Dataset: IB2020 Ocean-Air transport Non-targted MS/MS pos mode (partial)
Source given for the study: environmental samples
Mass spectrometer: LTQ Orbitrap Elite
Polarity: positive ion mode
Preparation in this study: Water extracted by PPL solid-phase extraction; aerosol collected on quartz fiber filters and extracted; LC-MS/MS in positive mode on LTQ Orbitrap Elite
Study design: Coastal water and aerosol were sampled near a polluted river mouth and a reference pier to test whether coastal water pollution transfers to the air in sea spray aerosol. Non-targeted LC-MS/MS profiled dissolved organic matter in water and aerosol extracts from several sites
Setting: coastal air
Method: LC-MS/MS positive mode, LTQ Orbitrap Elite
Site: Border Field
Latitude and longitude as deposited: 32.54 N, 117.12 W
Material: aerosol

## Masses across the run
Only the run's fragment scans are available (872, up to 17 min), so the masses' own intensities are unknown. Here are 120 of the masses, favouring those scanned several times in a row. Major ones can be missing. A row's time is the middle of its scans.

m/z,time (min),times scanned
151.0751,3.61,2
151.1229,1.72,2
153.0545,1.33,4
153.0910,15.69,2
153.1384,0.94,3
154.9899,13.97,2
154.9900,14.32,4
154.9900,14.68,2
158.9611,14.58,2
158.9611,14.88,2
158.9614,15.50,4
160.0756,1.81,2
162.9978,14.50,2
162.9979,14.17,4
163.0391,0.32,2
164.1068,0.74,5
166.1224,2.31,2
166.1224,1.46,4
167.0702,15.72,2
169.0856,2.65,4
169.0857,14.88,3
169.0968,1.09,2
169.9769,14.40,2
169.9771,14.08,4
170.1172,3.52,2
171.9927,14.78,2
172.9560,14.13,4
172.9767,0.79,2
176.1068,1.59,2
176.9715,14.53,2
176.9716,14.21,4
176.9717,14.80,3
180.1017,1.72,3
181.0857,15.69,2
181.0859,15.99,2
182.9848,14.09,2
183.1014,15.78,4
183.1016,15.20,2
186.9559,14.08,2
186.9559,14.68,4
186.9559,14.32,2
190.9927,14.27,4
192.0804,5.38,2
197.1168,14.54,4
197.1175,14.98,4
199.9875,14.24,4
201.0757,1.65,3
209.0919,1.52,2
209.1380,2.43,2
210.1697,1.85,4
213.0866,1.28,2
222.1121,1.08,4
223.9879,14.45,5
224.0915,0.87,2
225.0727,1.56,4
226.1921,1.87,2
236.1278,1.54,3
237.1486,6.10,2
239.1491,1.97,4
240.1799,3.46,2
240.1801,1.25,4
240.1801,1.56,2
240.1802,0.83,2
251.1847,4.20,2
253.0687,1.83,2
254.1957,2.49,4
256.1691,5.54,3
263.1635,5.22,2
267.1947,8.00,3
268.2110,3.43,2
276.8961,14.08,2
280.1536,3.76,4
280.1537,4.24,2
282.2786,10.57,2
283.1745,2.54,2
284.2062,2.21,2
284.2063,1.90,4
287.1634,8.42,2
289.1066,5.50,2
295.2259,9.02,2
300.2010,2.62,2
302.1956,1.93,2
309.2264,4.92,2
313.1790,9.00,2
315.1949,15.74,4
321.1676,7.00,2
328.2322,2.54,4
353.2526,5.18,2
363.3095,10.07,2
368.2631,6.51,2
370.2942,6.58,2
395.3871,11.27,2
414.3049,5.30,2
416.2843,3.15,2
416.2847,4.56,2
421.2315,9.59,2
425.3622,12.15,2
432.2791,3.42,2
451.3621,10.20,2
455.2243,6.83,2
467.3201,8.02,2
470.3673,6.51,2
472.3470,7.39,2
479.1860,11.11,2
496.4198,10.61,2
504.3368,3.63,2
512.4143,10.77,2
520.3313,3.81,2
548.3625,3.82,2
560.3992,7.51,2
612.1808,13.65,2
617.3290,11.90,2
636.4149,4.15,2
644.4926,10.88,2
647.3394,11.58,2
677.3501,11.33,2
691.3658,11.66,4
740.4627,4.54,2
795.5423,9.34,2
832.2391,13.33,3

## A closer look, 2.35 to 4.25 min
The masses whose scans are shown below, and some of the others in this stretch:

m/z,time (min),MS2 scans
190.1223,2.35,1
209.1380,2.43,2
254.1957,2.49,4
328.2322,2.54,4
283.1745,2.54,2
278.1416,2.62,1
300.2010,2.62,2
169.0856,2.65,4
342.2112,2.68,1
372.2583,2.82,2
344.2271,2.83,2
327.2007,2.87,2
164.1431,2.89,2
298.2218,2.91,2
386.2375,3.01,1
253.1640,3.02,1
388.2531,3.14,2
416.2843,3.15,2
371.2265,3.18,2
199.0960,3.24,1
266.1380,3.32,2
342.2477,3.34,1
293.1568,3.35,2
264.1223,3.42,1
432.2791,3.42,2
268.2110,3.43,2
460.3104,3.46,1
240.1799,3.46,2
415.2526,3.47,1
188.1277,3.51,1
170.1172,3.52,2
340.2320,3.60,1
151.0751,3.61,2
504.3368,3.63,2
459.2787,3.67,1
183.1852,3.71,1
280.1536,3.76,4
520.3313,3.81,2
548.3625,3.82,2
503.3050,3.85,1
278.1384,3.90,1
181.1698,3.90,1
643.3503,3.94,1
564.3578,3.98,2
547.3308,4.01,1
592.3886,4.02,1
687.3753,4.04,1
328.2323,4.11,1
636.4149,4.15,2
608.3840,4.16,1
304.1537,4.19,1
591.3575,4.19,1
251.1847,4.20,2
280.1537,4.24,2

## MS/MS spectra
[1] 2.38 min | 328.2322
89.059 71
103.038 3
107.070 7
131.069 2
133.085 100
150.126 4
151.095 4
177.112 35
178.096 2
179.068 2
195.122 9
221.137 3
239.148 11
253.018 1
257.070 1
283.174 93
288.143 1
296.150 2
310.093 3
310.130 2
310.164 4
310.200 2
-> C14H34NO7+; most likely C14H30O7 as [M+NH4]+. No structure assigned. (p = 0.89).
Candidates for C14H30O7 [M+NH4]+, with the chance of each: CCOCCOCCOCCOCCOCCOCCO (0.61) | not listed (0.39)
Annotated peaks: 283.174: C12H27O7+ | 239.148: C10H23O6+ | 195.122: C8H19O5+ | 177.112: C8H17O4+ | 133.085: C6H13O3+ | 107.070: C4H11O3+ | 89.059: C4H9O2+

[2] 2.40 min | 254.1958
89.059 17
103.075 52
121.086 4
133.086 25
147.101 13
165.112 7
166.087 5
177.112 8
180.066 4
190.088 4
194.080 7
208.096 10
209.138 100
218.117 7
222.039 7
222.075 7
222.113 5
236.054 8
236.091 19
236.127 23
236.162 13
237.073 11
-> C11H28NO5+; most likely C11H24O5 as [M+NH4]+. No structure assigned. (p = 0.82). Likely class: Organooxygen compounds.
Candidates for C11H24O5 [M+NH4]+, with the chance of each: 1-[2-[2-(2-ethoxyethoxy)ethoxy]ethoxy]-2-methoxyethane, CCOCCOCCOCCOCCOC (0.15) | not listed (0.85)
Annotated peaks: 209.138: C9H21O5+ | 177.112: C8H17O4+ | 165.112: C7H17O4+ | 133.086: C6H13O3+ | 103.075: C5H11O2+ | 89.059: C4H9O2+

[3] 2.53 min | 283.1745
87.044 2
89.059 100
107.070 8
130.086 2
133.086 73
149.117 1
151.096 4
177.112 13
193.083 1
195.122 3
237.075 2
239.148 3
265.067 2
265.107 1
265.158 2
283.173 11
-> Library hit: Hexaethylene glycol; C12H26O7; [M+H]+; OCCOCCOCCOCCOCCOCCO. Regioisomers cannot be ruled out by MS2. (Organic oxygen compounds > Organooxygen compounds).
Annotated peaks: 283.173: precursor | 239.148: C10H23O6+ | 195.122: C8H19O5+ (piece *OCCOCCOCCOCCO) | 177.112: C8H17O4+ (piece *CCOCCOCCOCCO) | 151.096: C6H15O4+ (piece *OCCOCCOCCO) | 133.086: C6H13O3+ (piece *CCOCCOCCO) | 89.059: C4H9O2+ (piece *CCOCCO) | 87.044: C4H7O2+

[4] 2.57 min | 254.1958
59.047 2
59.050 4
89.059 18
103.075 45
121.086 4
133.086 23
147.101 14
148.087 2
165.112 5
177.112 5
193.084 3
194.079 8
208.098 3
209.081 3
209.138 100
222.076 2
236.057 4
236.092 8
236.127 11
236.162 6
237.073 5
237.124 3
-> C11H28NO5+; most likely C11H24O5 as [M+NH4]+. No structure assigned. (p = 0.82).
Candidates for C11H24O5 [M+NH4]+, with the chance of each: 1-[2-[2-(2-ethoxyethoxy)ethoxy]ethoxy]-2-methoxyethane, CCOCCOCCOCCOCCOC (0.16) | not listed (0.84)
Annotated peaks: 209.138: C9H21O5+ | 177.112: C8H17O4+ | 165.112: C7H17O4+ | 133.086: C6H13O3+ | 103.075: C5H11O2+ | 89.059: C4H9O2+

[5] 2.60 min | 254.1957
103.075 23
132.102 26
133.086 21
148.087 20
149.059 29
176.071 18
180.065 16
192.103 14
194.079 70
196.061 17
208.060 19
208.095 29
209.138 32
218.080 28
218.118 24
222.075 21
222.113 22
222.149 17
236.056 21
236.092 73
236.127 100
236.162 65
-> Tentative composition C11H28NO5+. This scan alone may not settle the call.

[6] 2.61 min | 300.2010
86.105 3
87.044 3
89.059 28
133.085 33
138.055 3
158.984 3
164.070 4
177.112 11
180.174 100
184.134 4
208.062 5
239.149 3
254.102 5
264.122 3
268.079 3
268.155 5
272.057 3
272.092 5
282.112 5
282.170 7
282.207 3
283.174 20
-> Comes out with scan 3, and together they fit one molecule, C12H26O7, as [M+H]+ there and [M+NH4]+ here. The ion is then C12H30NO7+.

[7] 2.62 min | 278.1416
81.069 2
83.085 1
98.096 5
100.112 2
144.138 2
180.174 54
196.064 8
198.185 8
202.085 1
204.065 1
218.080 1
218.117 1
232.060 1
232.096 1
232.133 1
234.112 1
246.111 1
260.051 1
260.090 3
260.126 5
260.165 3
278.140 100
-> Precursor loses SO3 to 198.185. Formula candidates: C12H24NO4S+, score 0.85. If right, neutral C12H23NO4S, [M+H]+. Assuming C12H24NO4S+: assigned product ions: 198.185 C12H24NO+, 196.064 C6H14NO4S+, 180.174 C12H22N+, 98.096 C6H12N+. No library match.

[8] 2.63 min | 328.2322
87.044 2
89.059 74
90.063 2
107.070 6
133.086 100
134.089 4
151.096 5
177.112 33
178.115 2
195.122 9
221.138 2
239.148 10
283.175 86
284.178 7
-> C14H34NO7+; most likely C14H30O7 as [M+NH4]+. No structure assigned. (p = 0.90).
Candidates for C14H30O7 [M+NH4]+, with the chance of each: CCOCCOCCOCCOCCOCCOCCO (0.61) | not listed (0.39)
Annotated peaks: 283.175: C12H27O7+ | 239.148: C10H23O6+ | 195.122: C8H19O5+ | 177.112: C8H17O4+ | 151.096: C6H15O4+ | 133.086: C6H13O3+ | 107.070: C4H11O3+ | 89.059: C4H9O2+

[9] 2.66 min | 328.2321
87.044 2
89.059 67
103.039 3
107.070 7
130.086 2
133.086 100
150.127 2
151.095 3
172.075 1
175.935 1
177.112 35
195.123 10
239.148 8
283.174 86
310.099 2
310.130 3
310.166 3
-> C14H34NO7+; most likely C14H30O7 as [M+NH4]+. No structure assigned. (p = 0.90). Likely class: Organooxygen compounds.
Candidates for C14H30O7 [M+NH4]+, with the chance of each: CCOCCOCCOCCOCCOCCOCCO (0.61) | not listed (0.39)
Annotated peaks: 283.174: C12H27O7+ | 239.148: C10H23O6+ | 195.123: C8H19O5+ | 177.112: C8H17O4+ | 133.086: C6H13O3+ | 107.070: C4H11O3+ | 89.059: C4H9O2+

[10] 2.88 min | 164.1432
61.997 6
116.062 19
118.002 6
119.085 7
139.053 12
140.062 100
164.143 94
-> The ion is C11H18N+. This scan alone may not settle the call.

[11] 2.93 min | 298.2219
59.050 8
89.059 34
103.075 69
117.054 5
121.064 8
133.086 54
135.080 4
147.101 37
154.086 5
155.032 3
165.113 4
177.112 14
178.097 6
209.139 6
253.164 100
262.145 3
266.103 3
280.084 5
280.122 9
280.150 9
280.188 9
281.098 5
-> C13H32NO6+; most likely C13H28O6 as [M+NH4]+. No structure assigned. (p = 0.90). Likely class: Organooxygen compounds.
Annotated peaks: 253.164: C11H25O6+ | 154.086: C8H12NO2+ | 147.101: C7H15O3+ | 133.086: C6H13O3+ | 121.064: C8H9O+ | 117.054: C5H9O3+ | 103.075: C5H11O2+ | 89.059: C4H9O2+ | 59.050: C3H7O+

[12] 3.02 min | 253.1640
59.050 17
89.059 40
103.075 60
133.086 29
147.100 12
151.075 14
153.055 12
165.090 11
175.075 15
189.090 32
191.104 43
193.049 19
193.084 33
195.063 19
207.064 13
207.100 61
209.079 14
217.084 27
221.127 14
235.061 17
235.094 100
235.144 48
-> The ion is C11H25O6+. This scan alone may not settle the call.

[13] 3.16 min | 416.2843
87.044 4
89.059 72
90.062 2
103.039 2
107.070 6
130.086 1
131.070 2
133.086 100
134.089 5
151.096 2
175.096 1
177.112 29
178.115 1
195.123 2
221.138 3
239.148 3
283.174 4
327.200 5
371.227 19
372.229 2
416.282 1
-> C18H42NO9+; most likely C18H38O9 as [M+NH4]+. No structure assigned. (p = 0.84).
Candidates for C18H38O9 [M+NH4]+, with the chance of each: 3,6,9,12,15,18,21,24-octaoxahexacosan-1-ol, CCOCCOCCOCCOCCOCCOCCOCCOCCO (0.41) | not listed (0.59)
Annotated peaks: 416.282: precursor | 371.227: C16H35O9+ | 327.200: C14H31O8+ | 283.174: C12H27O7+ | 177.112: C8H17O4+ | 133.086: C6H13O3+ | 107.070: C4H11O3+ | 89.059: C4H9O2+

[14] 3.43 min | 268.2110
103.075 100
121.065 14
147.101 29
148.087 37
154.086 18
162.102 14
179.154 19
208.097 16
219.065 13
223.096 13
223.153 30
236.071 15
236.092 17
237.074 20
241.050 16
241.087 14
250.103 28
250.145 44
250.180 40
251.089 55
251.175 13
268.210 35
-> Tentative composition C12H30NO5+.

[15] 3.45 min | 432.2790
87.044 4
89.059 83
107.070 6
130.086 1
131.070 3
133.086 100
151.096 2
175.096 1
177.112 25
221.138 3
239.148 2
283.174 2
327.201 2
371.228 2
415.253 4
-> [M+NH4]+ of C18H38O10, probably Nonaethylene glycol, OCCOCCOCCOCCOCCOCCOCCOCCOCCO. (p = 0.88). Likely class: Organooxygen compounds.
Candidates for C18H38O10 [M+NH4]+, with the chance of each: Nonaethylene glycol, OCCOCCOCCOCCOCCOCCOCCOCCOCCO (0.88) | not listed (0.12)
Annotated peaks: 415.253: C18H39O10+ | 177.112: C8H17O4+ (piece *CCOCCOCCOCCO) | 133.086: C6H13O3+ (piece *CCOCCOCCO) | 107.070: C4H11O3+ (piece *OCCOCCO) | 89.059: C4H9O2+ (piece *CCOCCO)

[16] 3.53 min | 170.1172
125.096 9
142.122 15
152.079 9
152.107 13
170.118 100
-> [M+H]+ of C9H15NO2; best candidate, uncertain: Piperidione, CCC1(CC)C(=O)CCNC1=O. (p = 0.58).
Candidates for C9H15NO2 [M+H]+, with the chance of each: Piperidione, CCC1(CC)C(=O)CCNC1=O (0.58) | 8-oxa-2-azaspiro[5.5]undecan-1-one, O=C1NCCCC12CCCOC2 (0.03) | not listed (0.39)
Annotated peaks: 170.118: precursor | 152.107: C9H14NO+ | 142.122: C8H16NO+ | 125.096: C8H13O+

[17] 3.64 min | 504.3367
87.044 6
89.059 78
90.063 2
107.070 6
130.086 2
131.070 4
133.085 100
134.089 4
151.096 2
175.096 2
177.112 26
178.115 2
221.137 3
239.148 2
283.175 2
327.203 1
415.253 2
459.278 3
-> [M+NH4]+ of C22H46O11; best candidate, uncertain: CCOCCOCCOCCOCCOCCOCCOCCOCCOCCOCCO. (p = 0.64). Likely class: Organooxygen compounds.
Candidates for C22H46O11 [M+NH4]+, with the chance of each: CCOCCOCCOCCOCCOCCOCCOCCOCCOCCOCCO (0.64) | OCCOCCOCCOCCOCCCCOCCOCCOCCOCCOCCO (0.03) | not listed (0.33)
Annotated peaks: 177.112: C8H17O4+ | 133.085: C6H13O3+ | 107.070: C4H11O3+ | 89.059: C4H9O2+ | 87.044: C4H7O2+

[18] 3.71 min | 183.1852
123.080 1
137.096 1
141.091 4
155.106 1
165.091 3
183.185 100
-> No formula scored well. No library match.

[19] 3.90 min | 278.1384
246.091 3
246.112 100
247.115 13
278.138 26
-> Tentative composition C15H20NO4+. (p = 0.70).
Annotated peaks: 278.138: precursor | 246.112: C14H16NO3+

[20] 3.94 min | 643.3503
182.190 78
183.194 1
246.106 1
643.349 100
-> The ion is C27H56NaO15+. Another ion of the same compound would help confirm this.

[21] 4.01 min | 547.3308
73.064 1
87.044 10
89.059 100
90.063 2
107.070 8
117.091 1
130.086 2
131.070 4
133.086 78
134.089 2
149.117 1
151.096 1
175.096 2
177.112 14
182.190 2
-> [M+H]+ of C24H50O13, probably dodecaethylene glycol, OCCOCCOCCOCCOCCOCCOCCOCCOCCOCCOCCOCCO. (p = 0.84). Likely class: Organooxygen compounds.
Candidates for C24H50O13 [M+H]+, with the chance of each: dodecaethylene glycol, OCCOCCOCCOCCOCCOCCOCCOCCOCCOCCOCCOCCO (0.84) | not listed (0.16)
Annotated peaks: 177.112: C8H17O4+ (piece *CCOCCOCCOCCO) | 133.086: C6H13O3+ (piece *CCOCCOCCO) | 131.070: C6H11O3+ | 107.070: C4H11O3+ (piece *OCCOCCO) | 89.059: C4H9O2+ (piece *CCOCCO) | 87.044: C4H7O2+

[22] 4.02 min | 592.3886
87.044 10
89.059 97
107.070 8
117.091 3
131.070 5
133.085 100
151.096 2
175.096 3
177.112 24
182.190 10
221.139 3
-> C26H58NO13+; most likely C26H54O13 as [M+NH4]+. No structure assigned. (p = 0.76). Likely class: Organooxygen compounds.
Candidates for C26H54O13 [M+NH4]+, with the chance of each: CCOCCOCCOCCOCCOCCOCCOCCOCCOCCOCCOCCOCCO (0.43) | OCCOCCOCCOCCOCCOCCCCOCCOCCOCCOCCOCCOCCO (0.05) | not listed (0.52)
Annotated peaks: 182.190: C12H24N+ | 177.112: C8H17O4+ | 133.085: C6H13O3+ | 131.070: C6H11O3+ | 107.070: C4H11O3+ | 89.059: C4H9O2+ | 87.044: C4H7O2+

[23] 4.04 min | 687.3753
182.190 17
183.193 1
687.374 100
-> Tentative composition C29H60NaO16+. Another ion of the same compound would help confirm this.

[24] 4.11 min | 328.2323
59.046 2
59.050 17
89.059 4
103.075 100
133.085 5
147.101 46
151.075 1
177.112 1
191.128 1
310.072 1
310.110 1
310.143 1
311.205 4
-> Tentatively COCCOCCOCCOCCOCCOCCOC or a related isomer (C14H30O7, [M+NH4]+). (p = 0.51). Likely class: Organooxygen compounds.
Candidates for C14H30O7 [M+NH4]+, with the chance of each: COCCOCCOCCOCCOCCOCCOC (0.32) | COCCOCCOCCOCCCOCCOCCO (0.06) | OCCOCCOCCCOCCCOCCOCCO (0.05) | not listed (0.57)
Annotated peaks: 311.205: C14H31O7+ | 147.101: C7H15O3+ | 133.085: C6H13O3+ | 103.075: C5H11O2+ | 89.059: C4H9O2+ | 59.050: C3H7O+

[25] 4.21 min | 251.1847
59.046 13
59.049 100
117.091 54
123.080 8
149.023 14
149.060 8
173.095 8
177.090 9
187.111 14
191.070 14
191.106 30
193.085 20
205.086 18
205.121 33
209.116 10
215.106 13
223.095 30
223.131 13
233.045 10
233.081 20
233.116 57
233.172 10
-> C12H27O5+; most likely C12H26O5 as [M+H]+. No structure assigned.

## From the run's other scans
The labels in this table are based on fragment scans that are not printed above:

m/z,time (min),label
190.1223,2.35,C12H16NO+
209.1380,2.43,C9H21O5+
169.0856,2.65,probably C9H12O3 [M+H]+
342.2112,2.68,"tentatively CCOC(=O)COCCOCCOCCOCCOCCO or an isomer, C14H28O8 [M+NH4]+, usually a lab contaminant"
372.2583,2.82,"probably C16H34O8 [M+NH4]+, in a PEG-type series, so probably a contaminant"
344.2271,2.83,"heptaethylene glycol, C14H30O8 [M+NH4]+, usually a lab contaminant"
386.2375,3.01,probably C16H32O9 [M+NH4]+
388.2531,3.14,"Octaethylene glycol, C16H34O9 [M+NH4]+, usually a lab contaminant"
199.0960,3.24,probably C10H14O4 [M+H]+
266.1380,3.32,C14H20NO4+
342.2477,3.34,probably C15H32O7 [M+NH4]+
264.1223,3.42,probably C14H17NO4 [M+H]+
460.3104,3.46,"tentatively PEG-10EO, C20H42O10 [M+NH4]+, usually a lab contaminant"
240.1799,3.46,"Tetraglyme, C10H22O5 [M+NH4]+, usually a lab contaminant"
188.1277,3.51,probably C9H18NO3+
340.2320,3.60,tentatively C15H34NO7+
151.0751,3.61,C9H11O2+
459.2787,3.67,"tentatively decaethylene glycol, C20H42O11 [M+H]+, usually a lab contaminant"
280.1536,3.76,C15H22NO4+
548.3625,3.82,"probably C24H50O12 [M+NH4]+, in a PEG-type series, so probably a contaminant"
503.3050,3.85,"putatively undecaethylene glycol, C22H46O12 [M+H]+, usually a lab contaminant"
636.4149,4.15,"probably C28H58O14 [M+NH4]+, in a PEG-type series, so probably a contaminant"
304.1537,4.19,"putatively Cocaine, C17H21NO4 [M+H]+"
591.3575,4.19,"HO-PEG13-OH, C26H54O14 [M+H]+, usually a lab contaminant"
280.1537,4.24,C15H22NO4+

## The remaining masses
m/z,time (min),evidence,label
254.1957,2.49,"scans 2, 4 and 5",probably C11H24O5 [M+NH4]+
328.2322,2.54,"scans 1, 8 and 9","probably C14H30O7 [M+NH4]+, in a PEG-type series, so probably a contaminant"
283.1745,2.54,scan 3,"putatively Hexaethylene glycol, C12H26O7 [M+H]+, usually a lab contaminant"
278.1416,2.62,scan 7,no label
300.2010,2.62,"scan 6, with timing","probably [M+NH4]+ of the molecule that gives 283.1745 (putatively Hexaethylene glycol), usually a lab contaminant"
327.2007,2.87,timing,"probably [M+H]+ of the molecule that gives 344.2271 (heptaethylene glycol), usually a lab contaminant"
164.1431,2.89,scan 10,probably C11H18N+
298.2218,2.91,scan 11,probably C13H28O6 [M+NH4]+
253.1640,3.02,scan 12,probably C11H25O6+
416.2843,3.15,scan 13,"probably C18H38O9 [M+NH4]+, in a PEG-type series, so probably a contaminant"
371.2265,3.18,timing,"probably [M+H]+ of the molecule that gives 388.2531 (Octaethylene glycol), usually a lab contaminant"
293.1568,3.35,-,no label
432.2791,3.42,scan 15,"likely Nonaethylene glycol, C18H38O10 [M+NH4]+, usually a lab contaminant"
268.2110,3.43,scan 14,tentatively C12H30NO5+
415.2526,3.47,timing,"probably [M+H]+ of the molecule that gives 432.2791 (likely Nonaethylene glycol), usually a lab contaminant"
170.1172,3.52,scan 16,"tentatively Piperidione, C9H15NO2 [M+H]+"
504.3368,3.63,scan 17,"tentatively CCOCCOCCOCCOCCOCCOCCOCCOCCOCCOCCO, C22H46O11 [M+NH4]+, usually a lab contaminant"
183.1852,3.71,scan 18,no label
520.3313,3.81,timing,"probably [M+NH4]+ of the molecule that gives 503.3050 (putatively undecaethylene glycol), usually a lab contaminant"
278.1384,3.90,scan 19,tentatively C15H20NO4+
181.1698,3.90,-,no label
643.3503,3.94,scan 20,probably C27H56NaO15+
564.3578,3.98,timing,"probably [M+NH4]+ of the molecule that gives 547.3308 (likely dodecaethylene glycol), usually a lab contaminant"
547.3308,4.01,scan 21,"likely dodecaethylene glycol, C24H50O13 [M+H]+, usually a lab contaminant"
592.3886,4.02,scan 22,"probably C26H54O13 [M+NH4]+, in a PEG-type series, so probably a contaminant"
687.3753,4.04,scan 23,tentatively C29H60NaO16+
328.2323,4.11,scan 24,"tentatively COCCOCCOCCOCCOCCOCCOC or an isomer, C14H30O7 [M+NH4]+, usually a lab contaminant"
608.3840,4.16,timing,"probably [M+NH4]+ of the molecule that gives 591.3575 (HO-PEG13-OH), usually a lab contaminant"
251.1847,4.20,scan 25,probably C12H26O5 [M+H]+

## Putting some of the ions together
- At 2.54 min, 2 masses probably come from one molecule, putatively Hexaethylene glycol (C12H26O7), usually a lab contaminant: 283.1745 [M+H]+ and 300.2010 [M+NH4]+.
- At 2.83 min, 2 masses probably come from one molecule, heptaethylene glycol (C14H30O8), usually a lab contaminant: 344.2271 [M+NH4]+ and 327.2007 [M+H]+.
- At 3.14 min, 2 masses probably come from one molecule, Octaethylene glycol (C16H34O9), usually a lab contaminant: 388.2531 [M+NH4]+ and 371.2265 [M+H]+.
- At 3.42 min, 2 masses probably come from one molecule, likely Nonaethylene glycol (C18H38O10), usually a lab contaminant: 432.2791 [M+NH4]+ and 415.2526 [M+H]+.
- At 3.85 min, 2 masses probably come from one molecule, putatively undecaethylene glycol (C22H46O12), usually a lab contaminant: 503.3050 [M+H]+ and 520.3313 [M+NH4]+.
- At 4.01 min, 2 masses probably come from one molecule, likely dodecaethylene glycol (C24H50O13), usually a lab contaminant: 547.3308 [M+H]+ and 564.3578 [M+NH4]+.
- At 4.19 min, 2 masses probably come from one molecule, HO-PEG13-OH (C26H54O14), usually a lab contaminant: 591.3575 [M+H]+ and 608.3840 [M+NH4]+.